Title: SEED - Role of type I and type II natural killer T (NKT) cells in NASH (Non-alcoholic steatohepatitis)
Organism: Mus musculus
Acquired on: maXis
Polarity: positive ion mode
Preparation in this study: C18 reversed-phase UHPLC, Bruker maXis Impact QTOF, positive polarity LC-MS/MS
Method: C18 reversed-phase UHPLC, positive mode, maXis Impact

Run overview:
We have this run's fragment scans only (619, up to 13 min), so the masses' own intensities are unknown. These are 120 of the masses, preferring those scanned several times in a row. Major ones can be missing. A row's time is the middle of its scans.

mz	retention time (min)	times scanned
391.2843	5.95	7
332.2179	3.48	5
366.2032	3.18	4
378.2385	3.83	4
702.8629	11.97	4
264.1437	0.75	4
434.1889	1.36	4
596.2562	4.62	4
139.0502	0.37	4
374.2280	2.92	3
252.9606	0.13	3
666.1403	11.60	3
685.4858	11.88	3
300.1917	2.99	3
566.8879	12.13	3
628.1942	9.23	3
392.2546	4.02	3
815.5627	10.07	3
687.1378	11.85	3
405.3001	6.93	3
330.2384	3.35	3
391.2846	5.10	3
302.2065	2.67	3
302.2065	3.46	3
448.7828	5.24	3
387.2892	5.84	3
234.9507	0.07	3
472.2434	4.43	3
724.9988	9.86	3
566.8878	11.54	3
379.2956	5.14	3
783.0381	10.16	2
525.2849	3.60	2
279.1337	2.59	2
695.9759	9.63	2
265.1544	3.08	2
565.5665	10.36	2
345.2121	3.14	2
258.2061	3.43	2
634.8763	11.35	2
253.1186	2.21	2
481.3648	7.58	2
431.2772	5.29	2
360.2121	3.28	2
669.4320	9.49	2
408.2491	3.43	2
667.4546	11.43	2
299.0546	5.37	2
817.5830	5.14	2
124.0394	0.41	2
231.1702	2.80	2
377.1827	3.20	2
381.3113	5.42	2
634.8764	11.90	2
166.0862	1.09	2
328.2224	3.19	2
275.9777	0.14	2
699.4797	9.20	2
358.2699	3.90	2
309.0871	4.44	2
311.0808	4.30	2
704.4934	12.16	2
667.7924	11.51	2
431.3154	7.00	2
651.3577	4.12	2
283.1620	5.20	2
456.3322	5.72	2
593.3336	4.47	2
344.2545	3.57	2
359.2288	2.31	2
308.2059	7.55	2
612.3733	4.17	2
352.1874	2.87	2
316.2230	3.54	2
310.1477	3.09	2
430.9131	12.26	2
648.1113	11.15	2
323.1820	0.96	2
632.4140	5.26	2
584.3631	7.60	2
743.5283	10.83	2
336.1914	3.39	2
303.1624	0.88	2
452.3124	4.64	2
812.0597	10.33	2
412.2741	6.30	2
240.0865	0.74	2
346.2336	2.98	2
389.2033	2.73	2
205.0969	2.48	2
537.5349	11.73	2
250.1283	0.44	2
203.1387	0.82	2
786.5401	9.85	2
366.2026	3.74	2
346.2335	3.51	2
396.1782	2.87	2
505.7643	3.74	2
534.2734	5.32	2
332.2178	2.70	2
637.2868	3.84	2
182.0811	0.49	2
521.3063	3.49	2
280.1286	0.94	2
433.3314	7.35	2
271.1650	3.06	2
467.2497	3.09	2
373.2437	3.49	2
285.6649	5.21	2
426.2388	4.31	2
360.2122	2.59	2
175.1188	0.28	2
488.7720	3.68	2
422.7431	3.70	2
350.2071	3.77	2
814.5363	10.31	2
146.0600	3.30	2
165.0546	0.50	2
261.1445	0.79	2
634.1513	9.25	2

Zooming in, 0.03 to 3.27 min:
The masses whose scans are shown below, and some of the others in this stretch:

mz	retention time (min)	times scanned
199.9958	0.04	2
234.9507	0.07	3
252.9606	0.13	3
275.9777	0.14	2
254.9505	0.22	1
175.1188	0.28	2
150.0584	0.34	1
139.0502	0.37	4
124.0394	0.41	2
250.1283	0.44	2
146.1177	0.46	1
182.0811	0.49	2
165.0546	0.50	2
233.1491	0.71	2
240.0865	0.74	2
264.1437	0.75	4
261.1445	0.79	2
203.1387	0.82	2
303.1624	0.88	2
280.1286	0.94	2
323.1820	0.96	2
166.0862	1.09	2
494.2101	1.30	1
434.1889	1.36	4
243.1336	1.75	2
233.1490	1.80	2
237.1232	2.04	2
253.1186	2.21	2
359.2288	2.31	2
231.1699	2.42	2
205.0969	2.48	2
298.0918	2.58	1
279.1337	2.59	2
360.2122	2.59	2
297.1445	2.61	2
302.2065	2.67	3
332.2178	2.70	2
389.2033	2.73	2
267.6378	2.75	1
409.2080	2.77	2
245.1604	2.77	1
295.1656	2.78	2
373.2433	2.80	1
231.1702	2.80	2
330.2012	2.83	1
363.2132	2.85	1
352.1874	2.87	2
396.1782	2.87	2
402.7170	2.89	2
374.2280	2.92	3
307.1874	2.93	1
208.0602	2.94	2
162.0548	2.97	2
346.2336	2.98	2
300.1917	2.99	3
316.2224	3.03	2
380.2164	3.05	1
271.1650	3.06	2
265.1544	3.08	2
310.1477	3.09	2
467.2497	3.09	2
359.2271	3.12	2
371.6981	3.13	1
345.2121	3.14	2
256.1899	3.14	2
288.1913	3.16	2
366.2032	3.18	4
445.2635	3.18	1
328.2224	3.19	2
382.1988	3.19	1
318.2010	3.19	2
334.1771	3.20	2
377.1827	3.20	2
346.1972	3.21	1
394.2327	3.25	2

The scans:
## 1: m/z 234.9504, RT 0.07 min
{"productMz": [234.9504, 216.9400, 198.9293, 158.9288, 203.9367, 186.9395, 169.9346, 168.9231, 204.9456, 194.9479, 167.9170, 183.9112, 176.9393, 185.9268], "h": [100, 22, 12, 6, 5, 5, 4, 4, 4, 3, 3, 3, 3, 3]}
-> Reads as inorganic or metal-containing ion.

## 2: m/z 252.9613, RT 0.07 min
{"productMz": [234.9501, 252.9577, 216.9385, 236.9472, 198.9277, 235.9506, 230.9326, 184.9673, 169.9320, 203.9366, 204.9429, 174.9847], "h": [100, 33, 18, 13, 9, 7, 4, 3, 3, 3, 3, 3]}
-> Reads as inorganic or metal-containing ion.

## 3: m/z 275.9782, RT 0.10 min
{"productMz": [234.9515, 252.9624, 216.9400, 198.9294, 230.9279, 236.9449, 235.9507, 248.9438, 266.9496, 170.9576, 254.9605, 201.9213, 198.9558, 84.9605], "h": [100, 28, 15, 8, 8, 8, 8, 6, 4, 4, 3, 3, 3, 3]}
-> Reads as inorganic or metal-containing ion.

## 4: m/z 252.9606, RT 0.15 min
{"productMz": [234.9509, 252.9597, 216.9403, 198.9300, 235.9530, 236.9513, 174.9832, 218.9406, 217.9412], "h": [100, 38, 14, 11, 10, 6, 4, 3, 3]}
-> Reads as inorganic or metal-containing ion.

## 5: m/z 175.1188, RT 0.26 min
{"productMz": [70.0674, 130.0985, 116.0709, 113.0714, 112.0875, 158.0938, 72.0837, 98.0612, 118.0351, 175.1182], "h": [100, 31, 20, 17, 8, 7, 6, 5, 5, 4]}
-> Composition C6H15N4O2+; not identified further. This scan alone may not settle the call. Much of the strong signal is not assigned to this ion.

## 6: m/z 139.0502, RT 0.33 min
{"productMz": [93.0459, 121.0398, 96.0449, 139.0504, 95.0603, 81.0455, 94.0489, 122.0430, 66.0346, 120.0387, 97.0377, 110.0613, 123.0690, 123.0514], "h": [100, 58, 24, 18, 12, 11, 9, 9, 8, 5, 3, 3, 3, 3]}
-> C6H7N2O2+; most likely C6H6N2O2 as [M+H]+. No structure assigned. This scan alone may not settle the call.
Structure candidates for C6H6N2O2 [M+H]+, most likely first:
  Urocanic acid, O=C(O)C=Cc1cnc[nH]1, p=0.36
  3-imino-4H-pyridine-2-carboxylic acid, N=C1CC=CN=C1C(=O)O, p=0.03
  4H-diazepine-7-carboxylic acid, O=C(O)C1=NN=CCC=C1, p=0.03
  other, p=0.58
Annotated peaks:
  66.0346 C4H4N+ (loss of C2H3NO2)
  81.0455 C4H5N2+ (loss of C2H2O2)
  95.0603 C5H7N2+ (loss of CO2)
  96.0449 C5H6NO+ (loss of HNCO)
  121.0398 C6H5N2O+ (loss of H2O)
  139.0504 C6H7N2O2+ precursor

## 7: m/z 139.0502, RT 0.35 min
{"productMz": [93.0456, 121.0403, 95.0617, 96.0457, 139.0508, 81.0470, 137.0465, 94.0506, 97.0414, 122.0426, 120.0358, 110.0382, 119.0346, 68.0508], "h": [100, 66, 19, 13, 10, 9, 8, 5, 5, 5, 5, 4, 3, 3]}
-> C6H7N2O2+; most likely C6H6N2O2 as [M+H]+. No structure assigned. This scan alone may not settle the call.
Structure candidates for C6H6N2O2 [M+H]+, most likely first:
  Urocanic acid, O=C(O)C=Cc1cnc[nH]1, p=0.36
  3-imino-4H-pyridine-2-carboxylic acid, N=C1CC=CN=C1C(=O)O, p=0.03
  4H-diazepine-7-carboxylic acid, O=C(O)C1=NN=CCC=C1, p=0.03
  other, p=0.58
Annotated peaks:
  93.0456 C5H5N2+ (loss of CH2O2)
  121.0403 C6H5N2O+ (loss of H2O)

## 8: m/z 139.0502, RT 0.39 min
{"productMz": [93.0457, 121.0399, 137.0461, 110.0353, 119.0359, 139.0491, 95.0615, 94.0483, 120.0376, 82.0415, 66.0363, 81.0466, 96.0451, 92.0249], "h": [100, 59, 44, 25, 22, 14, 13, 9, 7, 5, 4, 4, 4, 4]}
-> C6H7N2O2+; most likely C6H6N2O2 as [M+H]+. No structure assigned. This scan alone may not settle the call.
Structure candidates for C6H6N2O2 [M+H]+, most likely first:
  Urocanic acid, O=C(O)C=Cc1cnc[nH]1, p=0.13
  Nicoxamat, O=C(NO)c1cccnc1, p=0.06
  2-aminonicotinic acid, Nc1ncccc1C(=O)O, p=0.06
  1H-1,4-diazepine-2-carboxylic acid, O=C(O)C1=CN=CC=CN1, p=0.03
  other, p=0.72
Annotated peaks:
  93.0457 C5H5N2+ (loss of CH2O2)
  121.0399 C6H5N2O+ (loss of H2O)

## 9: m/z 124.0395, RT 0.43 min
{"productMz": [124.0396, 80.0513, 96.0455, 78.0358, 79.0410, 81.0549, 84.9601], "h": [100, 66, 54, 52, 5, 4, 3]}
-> Best ion formula, uncertain: C6H6NO2+. Possibly formed in the source.

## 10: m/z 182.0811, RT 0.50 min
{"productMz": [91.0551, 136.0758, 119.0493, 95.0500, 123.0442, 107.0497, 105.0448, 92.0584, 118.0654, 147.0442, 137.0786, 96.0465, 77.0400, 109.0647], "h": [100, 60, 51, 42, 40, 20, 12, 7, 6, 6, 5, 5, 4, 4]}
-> [M+H]+ of Tyrosine (C9H11NO3); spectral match. NC(Cc1ccc(O)cc1)C(=O)O.
Annotated peaks:
  91.0551 C7H7+ benzyl/tropylium
  95.0500 C6H7O+ (*c1ccc(O)cc1)
  107.0497 C7H7O+ hydroxybenzyl
  109.0647 C7H9O+ (*Cc1ccc(O)cc1)
  118.0654 C8H8N+ (loss of CH2O2 + H2O)
  119.0493 C8H7O+ (loss of CH5NO2)
  123.0442 C7H7O2+ (loss of C2H5NO)
  136.0758 C8H10NO+ tyrosine immonium
  147.0442 C9H7O2+ (loss of H2O + NH3)

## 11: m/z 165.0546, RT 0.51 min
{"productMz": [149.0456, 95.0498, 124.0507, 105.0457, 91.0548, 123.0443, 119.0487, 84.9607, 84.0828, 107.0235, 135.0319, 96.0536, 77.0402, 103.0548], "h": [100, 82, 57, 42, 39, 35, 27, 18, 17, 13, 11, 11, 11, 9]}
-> Comes out with scan 10, and the two masses fit one molecule, C9H11NO3, as [M+H]+ there and [M+H-NH3]+ here. So this ion is probably C9H9O3+.

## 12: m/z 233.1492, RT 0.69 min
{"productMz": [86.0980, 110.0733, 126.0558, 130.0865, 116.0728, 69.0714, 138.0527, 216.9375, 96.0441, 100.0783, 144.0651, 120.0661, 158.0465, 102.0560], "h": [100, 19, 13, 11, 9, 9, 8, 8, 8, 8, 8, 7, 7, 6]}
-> Best ion formula, uncertain: C10H21N2O4+. Much of the strong signal is not assigned to this ion.

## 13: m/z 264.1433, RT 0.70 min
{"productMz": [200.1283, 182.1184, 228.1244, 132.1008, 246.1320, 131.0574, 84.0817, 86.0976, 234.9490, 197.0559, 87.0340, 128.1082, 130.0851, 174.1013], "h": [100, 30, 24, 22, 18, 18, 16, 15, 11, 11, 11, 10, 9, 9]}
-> C11H22NO6+; most likely C11H21NO6 as [M+H]+. No structure assigned. This scan alone may not settle the call.
Annotated peaks:
  84.0817 C5H10N+ (loss of C6H12O6)
  182.1184 C10H16NO2+
  200.1283 C10H18NO3+ (loss of CH2O2 + H2O)

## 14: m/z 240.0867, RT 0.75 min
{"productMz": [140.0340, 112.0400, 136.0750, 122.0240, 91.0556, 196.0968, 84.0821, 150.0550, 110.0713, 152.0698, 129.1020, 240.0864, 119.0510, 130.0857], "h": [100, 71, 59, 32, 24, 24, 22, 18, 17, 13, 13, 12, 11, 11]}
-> C11H14NO5+; most likely C11H13NO5 as [M+H]+. No structure assigned.
Annotated peaks:
  112.0400 C5H6NO2+ (loss of C6H8O3)
  122.0240 C6H4NO2+ (loss of C5H10O3)
  136.0750 C8H10NO+ (loss of C3H4O4)
  140.0340 C6H6NO3+ (loss of C5H8O2)
  150.0550 C8H8NO2+ (loss of C3H6O3)
  152.0698 C8H10NO2+ (loss of C3H4O3)
  196.0968 C10H14NO3+ (loss of CO2)
  240.0864 C11H14NO5+ precursor

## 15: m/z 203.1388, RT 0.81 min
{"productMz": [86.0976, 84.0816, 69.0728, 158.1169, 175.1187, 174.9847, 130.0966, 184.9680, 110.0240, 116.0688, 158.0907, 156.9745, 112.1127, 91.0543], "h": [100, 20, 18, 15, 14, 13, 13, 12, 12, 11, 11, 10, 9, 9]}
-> Best ion formula, uncertain: C9H19N2O3+. This scan alone may not settle the call.

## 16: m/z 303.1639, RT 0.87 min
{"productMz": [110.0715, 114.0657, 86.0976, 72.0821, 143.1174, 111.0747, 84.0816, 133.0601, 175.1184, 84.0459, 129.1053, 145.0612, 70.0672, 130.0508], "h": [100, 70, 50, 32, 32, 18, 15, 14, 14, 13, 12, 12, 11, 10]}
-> Low-mass fragments fit 114.0657 C4H8N3O+, 110.0715 C5H8N3+. No confident formula. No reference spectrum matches.

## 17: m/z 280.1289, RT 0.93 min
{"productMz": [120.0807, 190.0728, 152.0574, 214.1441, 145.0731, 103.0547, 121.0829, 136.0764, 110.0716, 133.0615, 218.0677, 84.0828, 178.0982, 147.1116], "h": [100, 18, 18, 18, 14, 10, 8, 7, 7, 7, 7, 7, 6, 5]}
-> [M+H]+ of C13H17N3O4; a weak lead is Phe-Asn, NC(=O)CC(NC(=O)C(N)Cc1ccccc1)C(=O)O or something close to it. This scan alone may not settle the call.
Annotated peaks:
  103.0547 C8H7+ (loss of C5H11N3O4)
  110.0716 C5H8N3+ (loss of C8H10O4)
  120.0807 C8H10N+ (loss of C5H8N2O4)
  133.0615 C4H9N2O3+ (loss of C9H9NO)
  136.0764 C8H10NO+ (loss of C5H8N2O3)
  152.0574 C7H8N2O2+•
  178.0982 C9H12N3O+ (loss of C4H6O3)
  190.0728 C10H10N2O2+•

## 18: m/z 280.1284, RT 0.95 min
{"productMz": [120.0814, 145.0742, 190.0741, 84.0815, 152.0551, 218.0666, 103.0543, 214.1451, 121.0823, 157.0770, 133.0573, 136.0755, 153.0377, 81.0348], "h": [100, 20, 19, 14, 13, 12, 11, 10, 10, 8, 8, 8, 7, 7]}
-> Low-mass fragments fit 136.0755 C8H10NO+, 120.0814 C8H10N+, 103.0543 C8H7+. No confident formula. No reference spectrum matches.

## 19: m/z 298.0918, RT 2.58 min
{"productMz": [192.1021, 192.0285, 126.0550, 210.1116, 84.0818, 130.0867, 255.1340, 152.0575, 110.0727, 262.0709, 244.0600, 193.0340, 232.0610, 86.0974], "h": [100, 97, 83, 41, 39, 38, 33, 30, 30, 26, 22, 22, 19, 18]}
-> Best ion formula, uncertain: C13H16NO7+.
Annotated peaks:
  84.0818 C5H10N+
  86.0974 C5H12N+
  126.0550 C6H8NO2+ (loss of C7H8O5)
  130.0867 C6H12NO2+ (loss of C7H4O5)
  192.0285 C9H6NO4+ (loss of C4H10O3)
  192.1021 C11H14NO2+ (loss of C2H2O5)
  232.0610 C12H10NO4+
  244.0600 C13H10NO4+ (loss of 3 H2O)
  262.0709 C13H12NO5+ (loss of 2 H2O)

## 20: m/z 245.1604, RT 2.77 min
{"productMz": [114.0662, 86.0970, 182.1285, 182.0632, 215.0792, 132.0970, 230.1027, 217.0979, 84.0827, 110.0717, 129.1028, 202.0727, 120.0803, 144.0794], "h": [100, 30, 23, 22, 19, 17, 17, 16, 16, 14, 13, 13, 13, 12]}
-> C10H21N4O3+; most likely C10H20N4O3 as [M+H]+. No structure assigned.
Structure candidates for C10H20N4O3 [M+H]+, most likely first:
  CCC(C)C(NC(=O)CN(C)C(=N)N)C(=O)O, p=0.08
  CC(C)CC(NC(=O)CN(C)C(=N)N)C(=O)O, p=0.07
  other, p=0.85
Annotated peaks:
  86.0970 C5H12N+ (loss of C5H9N3O3)
  110.0717 C5H8N3+ (loss of C5H13NO3)
  114.0662 C4H8N3O+ (loss of C6H13NO2)
  120.0803 C8H10N+
  129.1028 C6H13N2O+ (loss of C4H8N2O2)
  182.1285 C9H16N3O+ (loss of CH5NO2)

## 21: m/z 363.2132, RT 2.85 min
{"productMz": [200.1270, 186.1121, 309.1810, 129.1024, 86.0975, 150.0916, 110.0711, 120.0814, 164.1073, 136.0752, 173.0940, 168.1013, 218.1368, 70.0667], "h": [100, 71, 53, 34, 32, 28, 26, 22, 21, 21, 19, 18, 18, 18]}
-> Mass differences fit 3 H2O to 309.1810. Low-mass fragments fit 150.0916 C9H12NO+, 129.1024 C6H13N2O+, 120.0814 C8H10N+, 110.0711 C5H8N3+. No confident formula. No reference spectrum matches.

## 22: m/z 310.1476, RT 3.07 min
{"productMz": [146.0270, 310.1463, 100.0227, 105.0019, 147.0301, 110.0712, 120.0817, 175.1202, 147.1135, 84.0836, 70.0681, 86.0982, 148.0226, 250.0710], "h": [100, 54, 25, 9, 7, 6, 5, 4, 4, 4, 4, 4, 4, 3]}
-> Best ion formula, uncertain: C16H24NO3S+. This scan alone may not settle the call.
Structure candidates for C16H23NO3S [M+H]+, most likely first:
  CCC(C)(C)c1ccc(OCC2NC(C(=O)O)CS2)cc1, p=0.21
  Cc1ccc(C(C)(C)C)c(OCC2NC(C(=O)O)CS2)c1, p=0.04
  other, p=0.75
Annotated peaks:
  120.0817 C8H10N+ (loss of C8H14O3S)
  146.0270 C5H8NO2S+ (loss of C11H16O)
  310.1463 C16H24NO3S+ precursor

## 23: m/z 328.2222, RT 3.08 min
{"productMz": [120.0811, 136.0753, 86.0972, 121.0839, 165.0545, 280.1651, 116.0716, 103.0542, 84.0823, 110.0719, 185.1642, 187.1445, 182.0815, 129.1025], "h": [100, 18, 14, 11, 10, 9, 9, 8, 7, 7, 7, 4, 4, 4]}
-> C16H30N3O4+; most likely C16H29N3O4 as [M+H]+. No structure assigned. This scan alone may not settle the call.
Structure candidates for C16H29N3O4 [M+H]+, most likely first:
  Leu-Pro-Val, CC(C)CC(N)C(=O)N1CCCC1C(=O)NC(C(=O)O)C(C)C, p=0.22
  Ile-Pro-Val, CCC(C)C(N)C(=O)N1CCCC1C(=O)NC(C(=O)O)C(C)C, p=0.18
  other, p=0.60
Annotated peaks:
  86.0972 C5H12N+
  103.0542 C8H7+
  110.0719 C5H8N3+
  116.0716 C5H10NO2+
  120.0811 C8H10N+
  136.0753 C8H10NO+ (loss of C8H20N2O3)
  165.0545 C9H9O3+
  185.1642 C10H21N2O+ (loss of C6H9NO3)
  280.1651 C14H22N3O3+

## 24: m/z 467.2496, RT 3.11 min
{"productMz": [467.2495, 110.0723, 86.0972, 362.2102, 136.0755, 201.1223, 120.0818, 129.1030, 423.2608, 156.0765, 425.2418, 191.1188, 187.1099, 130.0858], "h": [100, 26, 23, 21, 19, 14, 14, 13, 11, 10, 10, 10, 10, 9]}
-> Best ion formula, uncertain: C22H35N4O7+. This spectrum alone may not be enough to confirm it.
Annotated peaks:
  86.0972 C5H12N+
  120.0818 C8H10N+
  129.1030 C6H13N2O+
  130.0858 C6H12NO2+
  136.0755 C8H10NO+
  156.0765 C6H10N3O2+
  187.1099 C11H13N3+•
  191.1188 C11H15N2O+
  423.2608 C21H35N4O5+ (loss of CO2)
  467.2495 C22H35N4O7+ precursor

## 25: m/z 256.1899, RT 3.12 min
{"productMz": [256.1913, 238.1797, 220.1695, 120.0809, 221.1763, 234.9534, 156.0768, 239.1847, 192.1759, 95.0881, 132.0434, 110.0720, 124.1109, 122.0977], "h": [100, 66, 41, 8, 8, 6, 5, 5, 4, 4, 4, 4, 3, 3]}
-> C14H26NO3+; most likely C14H25NO3 as [M+H]+. No structure assigned. This scan alone may not settle the call.
Annotated peaks:
  120.0809 C8H10N+
  220.1695 C14H22NO+ (loss of 2 H2O)
  238.1797 C14H24NO2+ (loss of H2O)
  256.1913 C14H26NO3+ precursor

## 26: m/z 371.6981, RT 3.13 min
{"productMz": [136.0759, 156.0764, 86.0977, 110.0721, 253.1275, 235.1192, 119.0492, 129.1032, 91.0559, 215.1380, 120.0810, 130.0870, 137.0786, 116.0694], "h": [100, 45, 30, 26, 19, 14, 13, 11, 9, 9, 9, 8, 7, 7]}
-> Low-mass fragments fit 156.0764 C6H10N3O2+, 136.0759 C8H10NO+, 120.0810 C8H10N+. No confident formula. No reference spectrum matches.

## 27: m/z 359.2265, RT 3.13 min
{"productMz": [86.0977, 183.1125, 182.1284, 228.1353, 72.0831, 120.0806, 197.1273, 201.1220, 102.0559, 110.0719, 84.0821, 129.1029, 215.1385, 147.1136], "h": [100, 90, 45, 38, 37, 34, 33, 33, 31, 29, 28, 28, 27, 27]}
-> Low-mass fragments fit 129.1029 C6H13N2O+, 120.0806 C8H10N+. No confident formula. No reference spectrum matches.

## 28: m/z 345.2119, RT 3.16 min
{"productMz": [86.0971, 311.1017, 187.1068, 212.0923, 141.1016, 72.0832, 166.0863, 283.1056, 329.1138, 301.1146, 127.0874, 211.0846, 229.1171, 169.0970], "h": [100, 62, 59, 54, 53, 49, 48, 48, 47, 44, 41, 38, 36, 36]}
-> C15H29N4O5+; most likely C15H28N4O5 as [M+H]+. No structure assigned. This scan alone may not settle the call.
Structure candidates for C15H28N4O5 [M+H]+, most likely first:
  Asn-Val-Leu, CC(C)CC(NC(=O)C(NC(=O)C(N)CC(N)=O)C(C)C)C(=O)O, p=0.17
  Asn-Val-Ile, CCC(C)C(NC(=O)C(NC(=O)C(N)CC(N)=O)C(C)C)C(=O)O, p=0.05
  other, p=0.78
Annotated peaks:
  86.0971 C5H12N+
  127.0874 C6H11N2O+
  141.1016 C7H13N2O+
  166.0863 C9H12NO2+ (loss of C6H17N3O3)
  169.0970 C8H13N2O2+ (loss of C7H16N2O3)
  211.0846 C10H13NO4+•
  212.0923 C10H14NO4+ (loss of C5H15N3O)

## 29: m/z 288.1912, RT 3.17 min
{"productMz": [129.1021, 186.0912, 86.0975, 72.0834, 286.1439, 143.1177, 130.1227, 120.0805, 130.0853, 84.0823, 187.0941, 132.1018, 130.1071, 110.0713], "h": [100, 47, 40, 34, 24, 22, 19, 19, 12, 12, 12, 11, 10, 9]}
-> C13H26N3O4+; most likely C13H25N3O4 as [M+H]+. No structure assigned.

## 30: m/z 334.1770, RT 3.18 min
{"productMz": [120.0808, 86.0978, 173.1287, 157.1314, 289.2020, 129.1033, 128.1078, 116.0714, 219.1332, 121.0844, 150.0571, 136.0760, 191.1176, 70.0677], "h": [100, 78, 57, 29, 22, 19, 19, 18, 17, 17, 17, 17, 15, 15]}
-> Low-mass fragments fit 173.1287 C8H17N2O2+, 136.0760 C8H10NO+, 120.0808 C8H10N+. No confident formula. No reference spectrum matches.

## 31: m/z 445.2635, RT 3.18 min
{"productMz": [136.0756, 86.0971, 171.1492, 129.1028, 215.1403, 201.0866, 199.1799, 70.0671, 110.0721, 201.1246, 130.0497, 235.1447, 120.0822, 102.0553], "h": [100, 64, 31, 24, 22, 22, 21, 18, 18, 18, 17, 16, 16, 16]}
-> Low-mass fragments fit 171.1492 C9H19N2O+, 136.0756 C8H10NO+, 130.0497 C5H8NO3+, 129.1028 C6H13N2O+, 102.0553 C4H8NO2+. No confident formula. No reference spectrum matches.

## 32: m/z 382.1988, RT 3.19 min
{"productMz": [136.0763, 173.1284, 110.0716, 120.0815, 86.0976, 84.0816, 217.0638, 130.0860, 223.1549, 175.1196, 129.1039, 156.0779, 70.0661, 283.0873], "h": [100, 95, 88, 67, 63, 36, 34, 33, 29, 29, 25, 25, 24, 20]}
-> [M+H]+ of C18H27N3O6; a weak lead is Leu-Tyr-Ser, CC(C)CC(N)C(=O)NC(Cc1ccc(O)cc1)C(=O)NC(CO)C(=O)O or something close to it.
Annotated peaks:
  70.0661 C4H8N+
  84.0816 C5H10N+
  110.0716 C5H8N3+
  120.0815 C8H10N+
  130.0860 C6H12NO2+
  136.0763 C8H10NO+
  173.1284 C8H17N2O2+
  223.1549 C10H23O5+ (loss of C8H5N3O)

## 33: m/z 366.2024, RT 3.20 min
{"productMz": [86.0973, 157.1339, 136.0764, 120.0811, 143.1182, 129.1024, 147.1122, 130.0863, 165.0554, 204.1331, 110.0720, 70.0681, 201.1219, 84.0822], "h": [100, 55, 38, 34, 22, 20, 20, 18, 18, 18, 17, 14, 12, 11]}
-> [M+H]+ of C18H27N3O5; a weak lead is Ala-Leu-Tyr, CC(C)CC(NC(=O)C(C)N)C(=O)NC(Cc1ccc(O)cc1)C(=O)O or something close to it.
Structure candidates for C18H27N3O5 [M+H]+, most likely first:
  Ala-Leu-Tyr, CC(C)CC(NC(=O)C(C)N)C(=O)NC(Cc1ccc(O)cc1)C(=O)O, p=0.07
  Leu-Ala-Tyr, CC(C)CC(N)C(=O)NC(C)C(=O)NC(Cc1ccc(O)cc1)C(=O)O, p=0.06
  Ile-Ala-Tyr, CCC(C)C(N)C(=O)NC(C)C(=O)NC(Cc1ccc(O)cc1)C(=O)O, p=0.05
  Ala-Ile-Tyr, CCC(C)C(NC(=O)C(C)N)C(=O)NC(Cc1ccc(O)cc1)C(=O)O, p=0.04
  other, p=0.78
Annotated peaks:
  86.0973 C5H12N+
  110.0720 C5H8N3+
  120.0811 C8H10N+
  129.1024 C6H13N2O+
  130.0863 C6H12NO2+
  136.0764 C8H10NO+
  143.1182 C7H15N2O+
  147.1122 C6H15N2O2+
  157.1339 C8H17N2O+
  165.0554 C9H9O3+

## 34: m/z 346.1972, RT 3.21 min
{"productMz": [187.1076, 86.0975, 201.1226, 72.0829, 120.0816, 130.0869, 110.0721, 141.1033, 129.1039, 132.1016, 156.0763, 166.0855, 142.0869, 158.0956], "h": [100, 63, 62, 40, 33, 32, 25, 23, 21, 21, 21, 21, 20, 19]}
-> [M+H]+ of C15H27N3O6; a weak lead is Leu-Asp-Val, CC(C)CC(N)C(=O)NC(CC(=O)O)C(=O)NC(C(=O)O)C(C)C or something close to it.
Annotated peaks:
  110.0721 C5H8N3+
  120.0816 C8H10N+
  130.0869 C6H12NO2+
  132.1016 C6H14NO2+
  142.0869 C7H12NO2+
  156.0763 C6H10N3O2+ (loss of C9H18O4)
  158.0956 C11H12N+
  166.0855 C9H12NO2+ (loss of C6H16N2O4)
  187.1076 C8H15N2O3+ (loss of C7H13NO3)
  201.1226 C9H17N2O3+ (loss of C6H11NO3)

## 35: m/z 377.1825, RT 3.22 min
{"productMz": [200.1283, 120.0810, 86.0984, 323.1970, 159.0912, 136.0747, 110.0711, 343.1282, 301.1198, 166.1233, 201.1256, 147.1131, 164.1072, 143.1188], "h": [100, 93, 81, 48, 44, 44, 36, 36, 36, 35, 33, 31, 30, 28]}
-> [M+H]+ of C18H24N4O5; a weak lead is Asn-Pro-Phe, NC(=O)CC(N)C(=O)N1CCCC1C(=O)NC(Cc1ccccc1)C(=O)O or something close to it. This scan alone may not settle the call.
Annotated peaks:
  110.0711 C5H8N3+
  120.0810 C8H10N+
  136.0747 C6H8N4+•
  143.1188 C7H15N2O+
  147.1131 C6H15N2O2+
  159.0912 C10H11N2+
  164.1072 C10H14NO+
  166.1233 C10H16NO+
  200.1283 C10H18NO3+ (loss of C8H7N3O2)
  201.1256 C12H15N3+•

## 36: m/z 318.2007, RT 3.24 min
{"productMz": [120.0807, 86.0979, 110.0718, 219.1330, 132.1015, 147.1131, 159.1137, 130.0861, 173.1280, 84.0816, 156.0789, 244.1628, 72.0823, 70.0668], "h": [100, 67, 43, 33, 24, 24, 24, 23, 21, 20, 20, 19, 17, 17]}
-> Best ion formula, uncertain: C14H28N3O5+. This scan alone may not settle the call.
Annotated peaks:
  84.0816 C5H10N+
  110.0718 C5H8N3+
  120.0807 C8H10N+
  130.0861 C6H12NO2+ (loss of C8H16N2O3)
  132.1015 C6H14NO2+ (loss of C8H14N2O3)
  147.1131 C6H15N2O2+ (loss of C8H13NO3)
  159.1137 C7H15N2O2+ (loss of C7H13NO3)
  173.1280 C8H17N2O2+ (loss of C6H11NO3)

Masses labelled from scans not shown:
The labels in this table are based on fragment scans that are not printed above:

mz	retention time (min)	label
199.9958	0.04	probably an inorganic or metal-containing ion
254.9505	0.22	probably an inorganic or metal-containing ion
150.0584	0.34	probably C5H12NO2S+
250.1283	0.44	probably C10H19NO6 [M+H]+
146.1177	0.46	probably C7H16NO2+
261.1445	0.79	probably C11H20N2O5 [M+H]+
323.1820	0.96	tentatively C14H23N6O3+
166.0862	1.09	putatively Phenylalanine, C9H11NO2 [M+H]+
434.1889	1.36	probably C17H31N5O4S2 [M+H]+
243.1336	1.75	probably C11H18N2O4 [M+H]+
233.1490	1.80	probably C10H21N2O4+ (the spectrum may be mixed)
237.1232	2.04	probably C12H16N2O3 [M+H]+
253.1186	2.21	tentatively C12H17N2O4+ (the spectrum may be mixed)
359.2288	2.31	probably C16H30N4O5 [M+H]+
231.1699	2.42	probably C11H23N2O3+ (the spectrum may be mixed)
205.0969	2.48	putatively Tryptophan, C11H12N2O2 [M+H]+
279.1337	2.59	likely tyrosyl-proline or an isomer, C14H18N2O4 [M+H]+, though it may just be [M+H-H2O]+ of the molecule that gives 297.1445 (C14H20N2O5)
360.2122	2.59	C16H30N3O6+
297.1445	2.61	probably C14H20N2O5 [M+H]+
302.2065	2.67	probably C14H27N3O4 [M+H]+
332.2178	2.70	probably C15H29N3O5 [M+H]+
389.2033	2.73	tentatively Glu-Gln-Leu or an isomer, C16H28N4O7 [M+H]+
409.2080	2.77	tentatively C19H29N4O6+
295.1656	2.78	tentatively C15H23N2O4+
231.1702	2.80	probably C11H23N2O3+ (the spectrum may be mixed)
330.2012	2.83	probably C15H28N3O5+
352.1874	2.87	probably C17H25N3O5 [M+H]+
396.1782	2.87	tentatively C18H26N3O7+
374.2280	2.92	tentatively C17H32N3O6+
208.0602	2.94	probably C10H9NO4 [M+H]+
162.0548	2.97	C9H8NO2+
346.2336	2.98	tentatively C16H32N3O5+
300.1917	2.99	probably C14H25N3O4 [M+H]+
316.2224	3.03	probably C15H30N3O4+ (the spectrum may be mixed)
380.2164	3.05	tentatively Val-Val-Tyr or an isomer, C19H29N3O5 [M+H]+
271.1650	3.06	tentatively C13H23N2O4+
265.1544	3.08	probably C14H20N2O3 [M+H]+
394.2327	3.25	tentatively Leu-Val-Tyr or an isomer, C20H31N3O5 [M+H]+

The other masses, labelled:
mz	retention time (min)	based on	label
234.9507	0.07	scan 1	probably an inorganic or metal-containing ion
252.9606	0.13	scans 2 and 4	probably an inorganic or metal-containing ion
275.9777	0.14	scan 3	probably an inorganic or metal-containing ion
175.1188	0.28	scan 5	probably C6H15N4O2+ (the spectrum may be mixed)
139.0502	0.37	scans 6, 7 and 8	probably C6H6N2O2 [M+H]+
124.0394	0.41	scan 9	tentatively C6H6NO2+
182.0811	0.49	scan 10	putatively Tyrosine, C9H11NO3 [M+H]+
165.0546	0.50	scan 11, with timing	probably [M+H-NH3]+ of the molecule that gives 182.0811 (putatively Tyrosine)
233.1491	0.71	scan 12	tentatively C10H21N2O4+ (the spectrum may be mixed)
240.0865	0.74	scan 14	probably C11H13NO5 [M+H]+
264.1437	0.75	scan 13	probably C11H21NO6 [M+H]+
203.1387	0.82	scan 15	tentatively C9H19N2O3+
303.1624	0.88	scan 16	unknown
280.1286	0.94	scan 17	tentatively Phe-Asn or an isomer, C13H17N3O4 [M+H]+
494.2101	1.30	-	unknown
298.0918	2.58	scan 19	tentatively C13H16NO7+
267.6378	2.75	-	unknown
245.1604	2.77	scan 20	probably C10H20N4O3 [M+H]+
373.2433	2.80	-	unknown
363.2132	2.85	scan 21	unknown
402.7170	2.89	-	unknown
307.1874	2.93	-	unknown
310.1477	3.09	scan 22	tentatively C16H24NO3S+
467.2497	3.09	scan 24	tentatively C22H35N4O7+
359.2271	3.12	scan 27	unknown
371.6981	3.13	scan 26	unknown
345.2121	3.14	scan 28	probably C15H28N4O5 [M+H]+
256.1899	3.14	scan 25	probably C14H25NO3 [M+H]+
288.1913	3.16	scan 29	probably C13H25N3O4 [M+H]+
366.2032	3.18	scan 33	tentatively Ala-Leu-Tyr or an isomer, C18H27N3O5 [M+H]+
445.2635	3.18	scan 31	unknown
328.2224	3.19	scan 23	probably C16H29N3O4 [M+H]+
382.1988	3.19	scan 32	tentatively Leu-Tyr-Ser or an isomer, C18H27N3O6 [M+H]+
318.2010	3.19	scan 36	tentatively C14H28N3O5+
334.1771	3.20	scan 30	unknown
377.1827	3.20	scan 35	tentatively Asn-Pro-Phe or an isomer, C18H24N4O5 [M+H]+
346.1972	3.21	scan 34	tentatively Leu-Asp-Val or an isomer, C15H27N3O6 [M+H]+

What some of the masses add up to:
- At 0.49 min, 2 masses probably come from one molecule, putatively Tyrosine (C9H11NO3): 182.0811 [M+H]+ and 165.0546 [M+H-NH3]+.